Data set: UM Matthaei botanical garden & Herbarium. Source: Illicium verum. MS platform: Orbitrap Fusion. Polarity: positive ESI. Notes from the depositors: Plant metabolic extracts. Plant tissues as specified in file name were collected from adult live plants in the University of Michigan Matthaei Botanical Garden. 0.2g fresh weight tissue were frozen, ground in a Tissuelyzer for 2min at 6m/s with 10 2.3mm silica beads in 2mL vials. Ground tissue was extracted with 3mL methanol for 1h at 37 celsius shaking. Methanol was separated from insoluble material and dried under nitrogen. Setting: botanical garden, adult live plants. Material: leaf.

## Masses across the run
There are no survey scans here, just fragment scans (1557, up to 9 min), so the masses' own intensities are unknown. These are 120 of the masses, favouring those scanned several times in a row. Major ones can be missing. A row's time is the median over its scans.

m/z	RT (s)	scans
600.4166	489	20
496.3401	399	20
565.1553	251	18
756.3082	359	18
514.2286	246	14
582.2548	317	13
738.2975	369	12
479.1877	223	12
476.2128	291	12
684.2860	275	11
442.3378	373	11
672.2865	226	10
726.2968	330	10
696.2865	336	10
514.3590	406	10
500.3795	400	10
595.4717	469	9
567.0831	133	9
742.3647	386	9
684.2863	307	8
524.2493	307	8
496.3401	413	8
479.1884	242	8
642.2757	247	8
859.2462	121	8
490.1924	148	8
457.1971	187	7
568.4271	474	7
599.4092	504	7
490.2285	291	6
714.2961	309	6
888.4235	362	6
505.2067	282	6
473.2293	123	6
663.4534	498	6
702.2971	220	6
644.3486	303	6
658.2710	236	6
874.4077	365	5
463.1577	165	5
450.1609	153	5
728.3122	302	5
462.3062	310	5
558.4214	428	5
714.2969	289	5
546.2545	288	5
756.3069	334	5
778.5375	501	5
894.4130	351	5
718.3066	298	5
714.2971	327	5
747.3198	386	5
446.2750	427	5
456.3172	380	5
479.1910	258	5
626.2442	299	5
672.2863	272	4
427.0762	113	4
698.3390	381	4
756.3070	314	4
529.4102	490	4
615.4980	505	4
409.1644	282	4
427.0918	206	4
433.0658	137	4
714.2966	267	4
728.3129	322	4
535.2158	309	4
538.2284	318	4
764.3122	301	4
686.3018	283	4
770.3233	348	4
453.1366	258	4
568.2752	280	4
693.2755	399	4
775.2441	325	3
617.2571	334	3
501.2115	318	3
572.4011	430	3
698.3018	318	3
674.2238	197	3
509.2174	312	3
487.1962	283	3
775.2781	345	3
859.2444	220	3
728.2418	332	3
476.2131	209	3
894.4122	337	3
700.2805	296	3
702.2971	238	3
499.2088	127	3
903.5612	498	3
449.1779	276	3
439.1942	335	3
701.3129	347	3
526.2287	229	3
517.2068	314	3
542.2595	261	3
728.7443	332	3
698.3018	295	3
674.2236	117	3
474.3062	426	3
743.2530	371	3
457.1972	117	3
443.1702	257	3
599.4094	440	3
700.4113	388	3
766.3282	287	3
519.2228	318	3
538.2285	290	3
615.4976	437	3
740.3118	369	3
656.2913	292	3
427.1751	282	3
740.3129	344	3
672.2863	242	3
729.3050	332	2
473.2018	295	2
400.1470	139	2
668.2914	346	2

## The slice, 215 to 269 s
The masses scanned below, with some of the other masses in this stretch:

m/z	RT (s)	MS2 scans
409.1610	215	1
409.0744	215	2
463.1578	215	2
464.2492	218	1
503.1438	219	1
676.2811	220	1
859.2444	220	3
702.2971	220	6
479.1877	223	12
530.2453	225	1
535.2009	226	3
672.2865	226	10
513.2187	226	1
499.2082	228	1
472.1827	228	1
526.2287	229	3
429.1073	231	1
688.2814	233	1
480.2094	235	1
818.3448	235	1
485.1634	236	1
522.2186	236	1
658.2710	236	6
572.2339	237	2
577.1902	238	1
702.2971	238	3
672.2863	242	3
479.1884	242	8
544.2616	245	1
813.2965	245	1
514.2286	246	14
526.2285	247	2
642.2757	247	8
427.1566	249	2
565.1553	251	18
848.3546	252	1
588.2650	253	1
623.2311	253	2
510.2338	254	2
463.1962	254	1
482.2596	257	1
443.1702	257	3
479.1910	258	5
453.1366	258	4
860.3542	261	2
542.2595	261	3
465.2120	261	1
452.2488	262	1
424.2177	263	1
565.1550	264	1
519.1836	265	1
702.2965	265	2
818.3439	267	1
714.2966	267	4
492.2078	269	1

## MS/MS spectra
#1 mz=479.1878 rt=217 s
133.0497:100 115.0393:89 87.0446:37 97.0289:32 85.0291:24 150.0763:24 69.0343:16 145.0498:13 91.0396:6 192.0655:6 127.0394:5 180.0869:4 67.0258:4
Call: C19H31N2O12+; most likely C19H27NO12 as [M+NH4]+. No structure assigned. Confidence 0.99.
Structure candidates for C19H27NO12 [M+NH4]+, most likely first:
O=[N+]([O-])CCc1ccc(OC2OC(COC3OCC(O)(CO)C3O)C(O)C(O)C2O)cc1, p=0.50
not listed, p=0.50
Annotated peaks:
192.0655 = C10H10NO3+
180.0869 = C6H14NO5+
150.0763 = C5H12NO4+
145.0498 = C6H9O4+
133.0497 = C5H9O4+
127.0394 = C6H7O3+
115.0393 = C5H7O3+
97.0289 = C5H5O2+
91.0396 = C3H7O3+
87.0446 = C4H7O2+
85.0291 = C4H5O2+
69.0343 = C4H5O+

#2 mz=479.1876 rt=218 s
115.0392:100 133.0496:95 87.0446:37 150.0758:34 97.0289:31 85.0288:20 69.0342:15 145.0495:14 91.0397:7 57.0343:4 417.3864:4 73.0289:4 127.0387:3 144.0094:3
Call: C19H31N2O12+; most likely C19H27NO12 as [M+NH4]+. No structure assigned. Confidence 0.99.
Structure candidates for C19H27NO12 [M+NH4]+, most likely first:
O=[N+]([O-])CCc1ccc(OC2OC(COC3OCC(O)(CO)C3O)C(O)C(O)C2O)cc1, p=0.50
not listed, p=0.50
Annotated peaks:
150.0758 = C5H12NO4+
145.0495 = C6H9O4+
133.0496 = C5H9O4+
115.0392 = C5H7O3+
97.0289 = C5H5O2+
91.0397 = C3H7O3+
87.0446 = C4H7O2+
85.0288 = C4H5O2+
69.0342 = C4H5O+
57.0343 = C3H5O+

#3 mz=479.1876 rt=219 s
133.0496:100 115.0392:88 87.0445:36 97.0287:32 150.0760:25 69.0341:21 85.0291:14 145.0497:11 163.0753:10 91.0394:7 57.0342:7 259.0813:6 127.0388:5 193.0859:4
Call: C19H31N2O12+; most likely C19H27NO12 as [M+NH4]+. No structure assigned. Confidence 0.99.
Structure candidates for C19H27NO12 [M+NH4]+, most likely first:
O=[N+]([O-])CCc1ccc(OC2OC(COC3OCC(O)(CO)C3O)C(O)C(O)C2O)cc1, p=0.50
not listed, p=0.50
Annotated peaks:
259.0813 = C11H15O7+
193.0859 = C11H13O3+
163.0753 = C10H11O2+
150.0760 = C5H12NO4+
145.0497 = C6H9O4+
133.0496 = C5H9O4+
127.0388 = C6H7O3+
115.0392 = C5H7O3+
97.0287 = C5H5O2+
91.0394 = C3H7O3+
87.0445 = C4H7O2+
85.0291 = C4H5O2+
69.0341 = C4H5O+
57.0342 = C3H5O+

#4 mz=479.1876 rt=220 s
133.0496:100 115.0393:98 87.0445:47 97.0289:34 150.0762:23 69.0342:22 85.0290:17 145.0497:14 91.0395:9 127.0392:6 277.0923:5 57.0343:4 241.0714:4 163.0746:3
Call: C19H31N2O12+; most likely C19H27NO12 as [M+NH4]+. No structure assigned. Confidence 0.98.
Structure candidates for C19H27NO12 [M+NH4]+, most likely first:
O=[N+]([O-])CCc1ccc(OC2OC(COC3OCC(O)(CO)C3O)C(O)C(O)C2O)cc1, p=0.50
not listed, p=0.50
Annotated peaks:
277.0923 = C11H17O8+
150.0762 = C5H12NO4+
145.0497 = C6H9O4+
133.0496 = C5H9O4+
127.0392 = C6H7O3+
115.0393 = C5H7O3+
97.0289 = C5H5O2+
91.0395 = C3H7O3+
87.0445 = C4H7O2+
85.0290 = C4H5O2+
69.0342 = C4H5O+
57.0343 = C3H5O+

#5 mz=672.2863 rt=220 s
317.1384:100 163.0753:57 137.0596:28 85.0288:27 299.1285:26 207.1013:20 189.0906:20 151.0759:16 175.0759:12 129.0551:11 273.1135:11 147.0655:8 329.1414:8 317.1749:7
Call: C31H46NO15+; most likely C31H42O15 as [M+NH4]+. No structure assigned. Confidence 0.94.
Annotated peaks:
317.1749 = C19H25O4+
317.1384 = C18H21O5+
299.1285 = C18H19O4+
273.1135 = C16H17O4+
207.1013 = C12H15O3+
189.0906 = C12H13O2+
175.0759 = C11H11O2+
163.0753 = C10H11O2+
151.0759 = C9H11O2+
147.0655 = C6H11O4+
129.0551 = C6H9O3+
85.0288 = C4H5O2+

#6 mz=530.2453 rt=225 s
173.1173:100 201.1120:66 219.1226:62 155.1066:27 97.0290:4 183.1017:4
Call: C21H40NO14+; most likely C21H36O14 as [M+NH4]+. No structure assigned. A better scan would help confirm this. Confidence 0.86.
Annotated peaks:
219.1226 = C10H19O5+
201.1120 = C10H17O4+
183.1017 = C10H15O3+
173.1173 = C9H17O3+
155.1066 = C9H15O2+
97.0290 = C5H5O2+

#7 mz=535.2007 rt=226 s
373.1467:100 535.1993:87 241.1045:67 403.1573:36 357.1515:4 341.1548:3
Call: Comes out with scan 6, and together they fit one molecule, C21H36O14, as [M+NH4]+ there and [M+Na]+ here. The ion is then C21H36NaO14+.
Annotated peaks:
535.1993 = precursor
403.1573 = C16H28NaO10+
373.1467 = C15H26NaO9+
241.1045 = C10H18NaO5+

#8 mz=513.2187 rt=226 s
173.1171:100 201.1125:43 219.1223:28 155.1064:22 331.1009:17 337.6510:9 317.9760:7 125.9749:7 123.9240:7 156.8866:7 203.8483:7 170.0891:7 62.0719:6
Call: Appears at about the same time as scan 6, and the two masses fit one molecule, C21H36O14, as [M+NH4]+ there and [M+H]+ here. The ion is then C21H37O14+.
Annotated peaks:
219.1223 = C10H19O5+
201.1125 = C10H17O4+
173.1171 = C9H17O3+
155.1064 = C9H15O2+

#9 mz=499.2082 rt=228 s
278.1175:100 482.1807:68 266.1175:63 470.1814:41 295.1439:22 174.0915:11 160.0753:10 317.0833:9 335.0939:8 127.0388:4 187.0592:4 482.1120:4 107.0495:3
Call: Mass differences fit NH3 to 482.1807. Formula candidates: C26H31N2O8+ 0.80. If right, neutral C26H27NO8, [M+NH4]+. Assuming C26H31N2O8+: fragment formulas: 482.1807 C26H28NO8+, 470.1814 C25H28NO8+, 295.1439 C18H19N2O2+, 278.1175 C18H16NO2+, 266.1175 C17H16NO2+, 174.0915 C11H12NO+, 160.0753 C10H10NO+, 127.0388 C6H7O3+.

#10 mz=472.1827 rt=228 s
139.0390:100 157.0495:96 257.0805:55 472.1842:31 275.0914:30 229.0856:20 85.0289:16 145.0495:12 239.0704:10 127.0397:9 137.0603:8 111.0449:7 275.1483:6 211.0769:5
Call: Fragments with one fitting formula: 127.0397 C6H7O3+, 111.0449 C6H7O2+, 85.0289 C4H5O2+. Formula candidates: C21H30NO11+ 0.42.

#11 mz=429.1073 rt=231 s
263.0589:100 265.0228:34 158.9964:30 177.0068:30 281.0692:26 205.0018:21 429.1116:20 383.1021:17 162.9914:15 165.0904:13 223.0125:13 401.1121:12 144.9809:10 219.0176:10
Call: Mass differences fit CO to 401.1121, CH2O2 to 383.1021. Formula candidates: C16H21N4O8S+ 0.17; C18H22ClN2O8+ 0.09.

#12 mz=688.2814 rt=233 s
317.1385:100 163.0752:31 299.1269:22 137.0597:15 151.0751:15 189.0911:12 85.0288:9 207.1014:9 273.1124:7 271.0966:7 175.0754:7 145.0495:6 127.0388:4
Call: C31H46NO16+; most likely C31H42O16 as [M+NH4]+. No structure assigned. Confidence 0.97.
Annotated peaks:
317.1385 = C18H21O5+
299.1269 = C18H19O4+
273.1124 = C16H17O4+
271.0966 = C16H15O4+
207.1014 = C12H15O3+
189.0911 = C12H13O2+
175.0754 = C11H11O2+
163.0752 = C10H11O2+
151.0751 = C9H11O2+
145.0495 = C6H9O4+
85.0288 = C4H5O2+

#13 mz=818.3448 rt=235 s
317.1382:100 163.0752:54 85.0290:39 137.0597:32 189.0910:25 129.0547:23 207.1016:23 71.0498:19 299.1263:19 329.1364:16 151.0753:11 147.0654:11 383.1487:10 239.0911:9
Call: Ion formula probably C37H56NO19+. Confidence 0.61.
Annotated peaks:
383.1487 = C22H23O6+
317.1382 = C18H21O5+
299.1263 = C18H19O4+
239.0911 = C12H15O5+
207.1016 = C12H15O3+
189.0910 = C12H13O2+
163.0752 = C10H11O2+
151.0753 = C9H11O2+
147.0654 = C6H11O4+
129.0547 = C6H9O3+
85.0290 = C4H5O2+
71.0498 = C4H7O+

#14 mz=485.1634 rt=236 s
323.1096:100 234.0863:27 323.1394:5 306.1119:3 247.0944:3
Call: Ion formula probably C20H30NaO12+. This ion alone may not settle the call. Confidence 0.55.
Annotated peaks:
323.1096 = C14H20NaO7+
234.0863 = C11H15NaO4+•

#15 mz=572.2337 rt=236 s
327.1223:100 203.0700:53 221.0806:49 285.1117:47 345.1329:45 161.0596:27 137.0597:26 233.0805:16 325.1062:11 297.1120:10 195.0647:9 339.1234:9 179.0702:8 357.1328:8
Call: C26H38NO13+; most likely C26H34O13 as [M+NH4]+. No structure assigned. Confidence 1.00.
Annotated peaks:
345.1329 = C19H21O6+
297.1120 = C18H17O4+
285.1117 = C17H17O4+
233.0805 = C13H13O4+
221.0806 = C12H13O4+
203.0700 = C12H11O3+
195.0647 = C10H11O4+
179.0702 = C10H11O3+
161.0596 = C10H9O2+

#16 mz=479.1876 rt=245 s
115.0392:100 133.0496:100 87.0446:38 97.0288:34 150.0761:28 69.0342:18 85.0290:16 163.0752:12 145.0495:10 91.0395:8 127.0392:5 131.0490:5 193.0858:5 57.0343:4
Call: C19H31N2O12+; most likely C19H27NO12 as [M+NH4]+. No structure assigned. Confidence 0.99.
Structure candidates for C19H27NO12 [M+NH4]+, most likely first:
O=[N+]([O-])CCc1ccc(OC2OC(COC3OCC(O)(CO)C3O)C(O)C(O)C2O)cc1, p=0.50
not listed, p=0.50
Annotated peaks:
193.0858 = C11H13O3+
163.0752 = C10H11O2+
150.0761 = C5H12NO4+
145.0495 = C6H9O4+
133.0496 = C5H9O4+
131.0490 = C9H7O+
127.0392 = C6H7O3+
115.0392 = C5H7O3+
97.0288 = C5H5O2+
91.0395 = C3H7O3+
87.0446 = C4H7O2+
85.0290 = C4H5O2+
69.0342 = C4H5O+

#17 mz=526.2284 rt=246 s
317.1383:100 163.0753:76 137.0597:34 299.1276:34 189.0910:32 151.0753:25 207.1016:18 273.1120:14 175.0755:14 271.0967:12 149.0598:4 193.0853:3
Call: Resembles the [M+NH4]+ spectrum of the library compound (COc1ccc(C2Oc3c(OC)cc(CCCO)cc3C2COC2OC(CO)C(O)C(O)C2O)cc1OC, m/z 554.2596); the precursor differs by -C2H4. So [M+NH4]+ of C25H32O11. Treat the relationship as a lead only.
Annotated peaks:
317.1383 = C18H21O5+
299.1276 = C18H19O4+
273.1120 = C16H17O4+
271.0967 = C16H15O4+
207.1016 = C12H15O3+
189.0910 = C12H13O2+
175.0755 = C11H11O2+
163.0753 = C10H11O2+
151.0753 = C9H11O2+
149.0598 = C9H9O2+

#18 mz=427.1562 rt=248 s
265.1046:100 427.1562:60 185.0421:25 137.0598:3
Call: Ion formula C18H28NaO10+; adduct and structure open. Confidence 0.96.
Annotated peaks:
427.1562 = precursor
265.1046 = C12H18NaO5+
185.0421 = C6H10NaO5+

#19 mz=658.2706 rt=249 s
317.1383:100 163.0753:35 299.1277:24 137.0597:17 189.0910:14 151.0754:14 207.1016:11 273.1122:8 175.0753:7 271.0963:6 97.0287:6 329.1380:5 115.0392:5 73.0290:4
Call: C30H44NO15+; most likely C30H40O15 as [M+NH4]+. No structure assigned. Confidence 0.99.
Annotated peaks:
329.1380 = C19H21O5+
317.1383 = C18H21O5+
299.1277 = C18H19O4+
273.1122 = C16H17O4+
271.0963 = C16H15O4+
207.1016 = C12H15O3+
189.0910 = C12H13O2+
175.0753 = C11H11O2+
163.0753 = C10H11O2+
151.0754 = C9H11O2+
115.0392 = C5H7O3+
97.0287 = C5H5O2+
73.0290 = C3H5O2+

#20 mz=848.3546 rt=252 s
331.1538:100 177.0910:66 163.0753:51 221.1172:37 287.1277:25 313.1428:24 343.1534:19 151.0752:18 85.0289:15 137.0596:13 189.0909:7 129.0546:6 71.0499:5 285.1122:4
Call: Ion formula probably C38H58NO20+. Confidence 0.83. Likely class: 2-arylbenzofuran flavonoids.
Annotated peaks:
343.1534 = C20H23O5+
331.1538 = C19H23O5+
313.1428 = C19H21O4+
287.1277 = C17H19O4+
285.1122 = C17H17O4+
221.1172 = C13H17O3+
189.0909 = C12H13O2+
177.0910 = C11H13O2+
163.0753 = C10H11O2+
151.0752 = C9H11O2+
129.0546 = C6H9O3+
85.0289 = C4H5O2+
71.0499 = C4H7O+

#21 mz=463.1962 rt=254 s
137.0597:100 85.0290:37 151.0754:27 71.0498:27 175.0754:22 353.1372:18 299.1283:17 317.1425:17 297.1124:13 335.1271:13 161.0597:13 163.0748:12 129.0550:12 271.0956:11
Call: Ion formula probably C24H31O9+. Confidence 0.81.
Annotated peaks:
353.1372 = C21H21O5+
335.1271 = C21H19O4+
299.1283 = C18H19O4+
297.1124 = C18H17O4+
271.0956 = C16H15O4+
175.0754 = C11H11O2+
163.0748 = C10H11O2+
161.0597 = C10H9O2+
151.0754 = C9H11O2+
129.0550 = C6H9O3+
85.0290 = C4H5O2+
71.0498 = C4H7O+

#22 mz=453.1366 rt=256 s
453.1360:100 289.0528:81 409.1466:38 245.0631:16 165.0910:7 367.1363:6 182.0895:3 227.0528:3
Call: C19H26NaO11+; most likely C19H26O11 as [M+Na]+. No structure assigned. Confidence 0.92.
Annotated peaks:
453.1360 = precursor
409.1466 = C18H26NaO9+ loss of CO2
367.1363 = C16H24NaO8+ loss of C3H2O3
289.0528 = C9H14NaO9+
245.0631 = C8H14NaO7+
165.0910 = C10H13O2+

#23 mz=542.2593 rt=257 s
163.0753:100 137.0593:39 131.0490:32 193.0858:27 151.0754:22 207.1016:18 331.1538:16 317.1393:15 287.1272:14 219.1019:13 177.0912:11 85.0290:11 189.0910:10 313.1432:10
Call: Ion formula probably C26H40NO11+. Confidence 0.61.
Structure candidates for C26H36O11 [M+NH4]+, most likely first:
Secoisolariciresinol monoglucoside, COc1cc(CC(CO)C(COC2OC(CO)C(O)C(O)C2O)Cc2ccc(O)c(OC)c2)ccc1O, p=0.21
COc1cc(CC(CO)C(CO)Cc2ccc(OC3OC(CO)C(O)C(O)C3O)c(OC)c2)ccc1O, p=0.06
COc1cc(CCC(OC2OC(CO)C(O)C(O)C2O)C(O)CCCc2ccc(O)c(O)c2)ccc1O, p=0.06
COc1cc(C(O)C(CO)c2ccc(CCCO)cc2OC)ccc1OC1OC(CO)C(O)C(O)C1O, p=0.03
not listed, p=0.64
Annotated peaks:
331.1538 = C19H23O5+
317.1393 = C18H21O5+
287.1272 = C17H19O4+
219.1019 = C13H15O3+
207.1016 = C12H15O3+
193.0858 = C11H13O3+
189.0910 = C12H13O2+
177.0912 = C11H13O2+
163.0753 = C10H11O2+
151.0754 = C9H11O2+
131.0490 = C9H7O+
85.0290 = C4H5O2+

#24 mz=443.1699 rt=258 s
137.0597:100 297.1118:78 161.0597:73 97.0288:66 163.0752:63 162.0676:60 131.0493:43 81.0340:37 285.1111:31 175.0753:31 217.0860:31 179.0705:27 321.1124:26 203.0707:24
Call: Ion formula C24H27O8+; adduct and structure open. Confidence 0.98.
Annotated peaks:
321.1124 = C20H17O4+
297.1118 = C18H17O4+
285.1111 = C17H17O4+
217.0860 = C13H13O3+
203.0707 = C12H11O3+
179.0705 = C10H11O3+
175.0753 = C11H11O2+
163.0752 = C10H11O2+
162.0676 = C10H10O2+•
161.0597 = C10H9O2+
131.0493 = C9H7O+
97.0288 = C5H5O2+
81.0340 = C5H5O+

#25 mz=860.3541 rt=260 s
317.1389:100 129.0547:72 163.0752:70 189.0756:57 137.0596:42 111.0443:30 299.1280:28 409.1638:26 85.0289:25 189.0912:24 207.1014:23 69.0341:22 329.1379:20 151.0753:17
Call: C39H58NO20+; most likely C39H54O20 as [M+NH4]+. No structure assigned. Confidence 0.97.
Annotated peaks:
409.1638 = C24H25O6+
329.1379 = C19H21O5+
317.1389 = C18H21O5+
299.1280 = C18H19O4+
207.1014 = C12H15O3+
189.0912 = C12H13O2+
189.0756 = C8H13O5+
163.0752 = C10H11O2+
151.0753 = C9H11O2+
129.0547 = C6H9O3+
111.0443 = C6H7O2+
85.0289 = C4H5O2+
69.0341 = C4H5O+

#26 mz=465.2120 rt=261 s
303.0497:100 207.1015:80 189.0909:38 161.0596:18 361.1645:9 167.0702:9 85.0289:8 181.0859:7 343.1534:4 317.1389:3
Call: C24H33O9+; most likely C24H32O9 as [M+H]+. No structure assigned. Confidence 0.82.
Annotated peaks:
361.1645 = C20H25O6+
207.1015 = C12H15O3+
189.0909 = C12H13O2+
181.0859 = C10H13O3+
167.0702 = C9H11O3+
161.0596 = C10H9O2+
85.0289 = C4H5O2+

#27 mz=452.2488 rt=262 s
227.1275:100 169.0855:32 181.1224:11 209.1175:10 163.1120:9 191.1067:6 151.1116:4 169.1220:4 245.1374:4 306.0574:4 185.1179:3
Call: C20H38NO10+; most likely C20H34O10 as [M+NH4]+. No structure assigned. A better scan would help confirm this. Confidence 0.73.
Annotated peaks:
227.1275 = C12H19O4+
209.1175 = C12H17O3+
191.1067 = C12H15O2+
181.1224 = C11H17O2+
169.1220 = C10H17O2+
169.0855 = C9H13O3+
163.1120 = C11H15O+
151.1116 = C10H15O+

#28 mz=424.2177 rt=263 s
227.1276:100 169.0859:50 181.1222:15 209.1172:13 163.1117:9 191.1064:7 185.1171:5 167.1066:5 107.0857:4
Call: Ion formula C18H34NO10+; adduct and structure open. Confidence 1.00.
Annotated peaks:
227.1276 = C12H19O4+
209.1172 = C12H17O3+
191.1064 = C12H15O2+
185.1171 = C10H17O3+
181.1222 = C11H17O2+
169.0859 = C9H13O3+
167.1066 = C10H15O2+
163.1117 = C11H15O+
107.0857 = C8H11+

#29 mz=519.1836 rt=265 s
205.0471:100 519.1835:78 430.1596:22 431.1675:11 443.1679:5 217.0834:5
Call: C24H32NaO11+; most likely C24H32O11 as [M+Na]+. No structure assigned. Confidence 0.98.
Annotated peaks:
519.1835 = precursor
431.1675 = C21H28NaO8+ loss of C3H4O3
430.1596 = C21H27NaO8+•
217.0834 = C11H14NaO3+
205.0471 = C9H10NaO4+

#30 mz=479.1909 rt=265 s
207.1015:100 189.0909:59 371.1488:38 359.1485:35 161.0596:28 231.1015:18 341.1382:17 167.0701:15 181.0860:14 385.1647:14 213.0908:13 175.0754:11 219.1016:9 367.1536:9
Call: C24H31O10+; most likely C24H30O10 as [M+H]+. No structure assigned. Confidence 0.81.
Structure candidates for C24H30O10 [M+H]+, most likely first:
COc1cc(C2Oc3c(OC)cc(CCCO)cc3C2CO)cc(OC)c1OC(CO)C(=O)O (in silico), p=0.11
not listed, p=0.89
Annotated peaks:
385.1647 = C22H25O6+ loss of C2H6O4
371.1488 = C21H23O6+
367.1536 = C22H23O5+
359.1485 = C20H23O6+
341.1382 = C20H21O5+
231.1015 = C14H15O3+
219.1016 = C13H15O3+
213.0908 = C14H13O2+
207.1015 = C12H15O3+
189.0909 = C12H13O2+
181.0860 = C10H13O3+
175.0754 = C11H11O2+
167.0701 = C9H11O3+
161.0596 = C10H9O2+

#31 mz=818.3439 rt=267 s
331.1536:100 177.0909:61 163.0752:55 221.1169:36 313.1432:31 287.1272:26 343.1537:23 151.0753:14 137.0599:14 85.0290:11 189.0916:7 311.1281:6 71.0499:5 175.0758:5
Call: C37H56NO19+; most likely C37H52O19 as [M+NH4]+. No structure assigned. Confidence 0.98. Likely class: 2-arylbenzofuran flavonoids.
Annotated peaks:
343.1537 = C20H23O5+
331.1536 = C19H23O5+
313.1432 = C19H21O4+
311.1281 = C19H19O4+
287.1272 = C17H19O4+
221.1169 = C13H17O3+
189.0916 = C12H13O2+
177.0909 = C11H13O2+
175.0758 = C11H11O2+
163.0752 = C10H11O2+
151.0753 = C9H11O2+
85.0290 = C4H5O2+
71.0499 = C4H7O+

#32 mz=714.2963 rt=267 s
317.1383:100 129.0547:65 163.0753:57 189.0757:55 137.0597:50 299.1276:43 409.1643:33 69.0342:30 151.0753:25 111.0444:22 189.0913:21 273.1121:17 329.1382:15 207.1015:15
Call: C33H48NO16+; most likely C33H44O16 as [M+NH4]+. No structure assigned. Confidence 0.98.
Annotated peaks:
329.1382 = C19H21O5+
317.1383 = C18H21O5+
299.1276 = C18H19O4+
273.1121 = C16H17O4+
207.1015 = C12H15O3+
189.0913 = C12H13O2+
189.0757 = C8H13O5+
163.0753 = C10H11O2+
151.0753 = C9H11O2+
129.0547 = C6H9O3+
111.0444 = C6H7O2+
69.0342 = C4H5O+

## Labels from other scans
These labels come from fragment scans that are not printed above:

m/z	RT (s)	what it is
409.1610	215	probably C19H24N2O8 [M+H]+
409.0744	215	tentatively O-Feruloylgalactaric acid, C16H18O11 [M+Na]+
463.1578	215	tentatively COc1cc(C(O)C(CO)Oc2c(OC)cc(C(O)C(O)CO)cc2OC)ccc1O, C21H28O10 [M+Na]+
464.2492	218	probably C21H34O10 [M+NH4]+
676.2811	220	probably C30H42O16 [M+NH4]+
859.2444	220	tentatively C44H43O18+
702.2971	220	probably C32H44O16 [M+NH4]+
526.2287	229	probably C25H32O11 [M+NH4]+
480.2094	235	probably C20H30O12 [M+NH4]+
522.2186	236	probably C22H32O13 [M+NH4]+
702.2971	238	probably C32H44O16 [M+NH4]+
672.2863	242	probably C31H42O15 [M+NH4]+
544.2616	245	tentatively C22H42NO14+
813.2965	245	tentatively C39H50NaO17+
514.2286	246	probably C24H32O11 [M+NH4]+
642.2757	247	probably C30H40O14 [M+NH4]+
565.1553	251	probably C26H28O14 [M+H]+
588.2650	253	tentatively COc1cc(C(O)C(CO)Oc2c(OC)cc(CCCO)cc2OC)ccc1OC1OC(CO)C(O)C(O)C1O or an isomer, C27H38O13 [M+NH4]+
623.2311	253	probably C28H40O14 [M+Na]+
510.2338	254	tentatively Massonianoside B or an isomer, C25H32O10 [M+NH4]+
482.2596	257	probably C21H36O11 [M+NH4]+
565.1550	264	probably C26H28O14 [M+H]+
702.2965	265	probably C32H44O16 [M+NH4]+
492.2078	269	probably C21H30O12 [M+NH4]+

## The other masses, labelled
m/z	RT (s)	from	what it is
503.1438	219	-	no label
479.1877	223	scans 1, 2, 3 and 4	probably C19H27NO12 [M+NH4]+
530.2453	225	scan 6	probably C21H36O14 [M+NH4]+
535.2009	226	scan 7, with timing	probably [M+Na]+ of the molecule that gives 530.2453 (C21H36O14)
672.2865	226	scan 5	probably C31H42O15 [M+NH4]+
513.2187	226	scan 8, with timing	probably [M+H]+ of the molecule that gives 530.2453 (C21H36O14)
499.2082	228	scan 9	no label
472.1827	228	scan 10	no label
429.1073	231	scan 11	no label
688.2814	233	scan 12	probably C31H42O16 [M+NH4]+
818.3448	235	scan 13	tentatively C37H56NO19+
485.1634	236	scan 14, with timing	probably [M+Na]+ of the molecule that gives 480.2094 (C20H30O12)
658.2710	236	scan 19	probably C30H40O15 [M+NH4]+
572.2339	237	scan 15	probably C26H34O13 [M+NH4]+
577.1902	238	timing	probably [M+Na]+ of the molecule that gives 572.2339 (C26H34O13)
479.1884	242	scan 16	probably C19H27NO12 [M+NH4]+
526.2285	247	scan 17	probably C25H32O11 [M+NH4]+
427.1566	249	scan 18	C18H28NaO10+
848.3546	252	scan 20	tentatively C38H58NO20+
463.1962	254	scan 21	tentatively C24H31O9+
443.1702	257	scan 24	C24H27O8+
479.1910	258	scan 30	probably C24H30O10 [M+H]+
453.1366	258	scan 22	probably C19H26O11 [M+Na]+
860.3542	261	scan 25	probably C39H54O20 [M+NH4]+
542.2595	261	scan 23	tentatively C26H40NO11+
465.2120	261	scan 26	probably C24H32O9 [M+H]+
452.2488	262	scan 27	probably C20H34O10 [M+NH4]+
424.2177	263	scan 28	C18H34NO10+
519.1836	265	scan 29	probably C24H32O11 [M+Na]+
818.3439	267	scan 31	probably C37H52O19 [M+NH4]+
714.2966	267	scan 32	probably C33H44O16 [M+NH4]+

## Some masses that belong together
- At 225 s, 3 masses probably come from one molecule, C21H36O14: 530.2453 [M+NH4]+, 513.2187 [M+H]+ and 535.2009 [M+Na]+.
- At 235 s, 2 masses probably come from one molecule, C20H30O12: 480.2094 [M+NH4]+ and 485.1634 [M+Na]+.
- At 237 s, 2 masses probably come from one molecule, C26H34O13: 572.2339 [M+NH4]+ and 577.1902 [M+Na]+.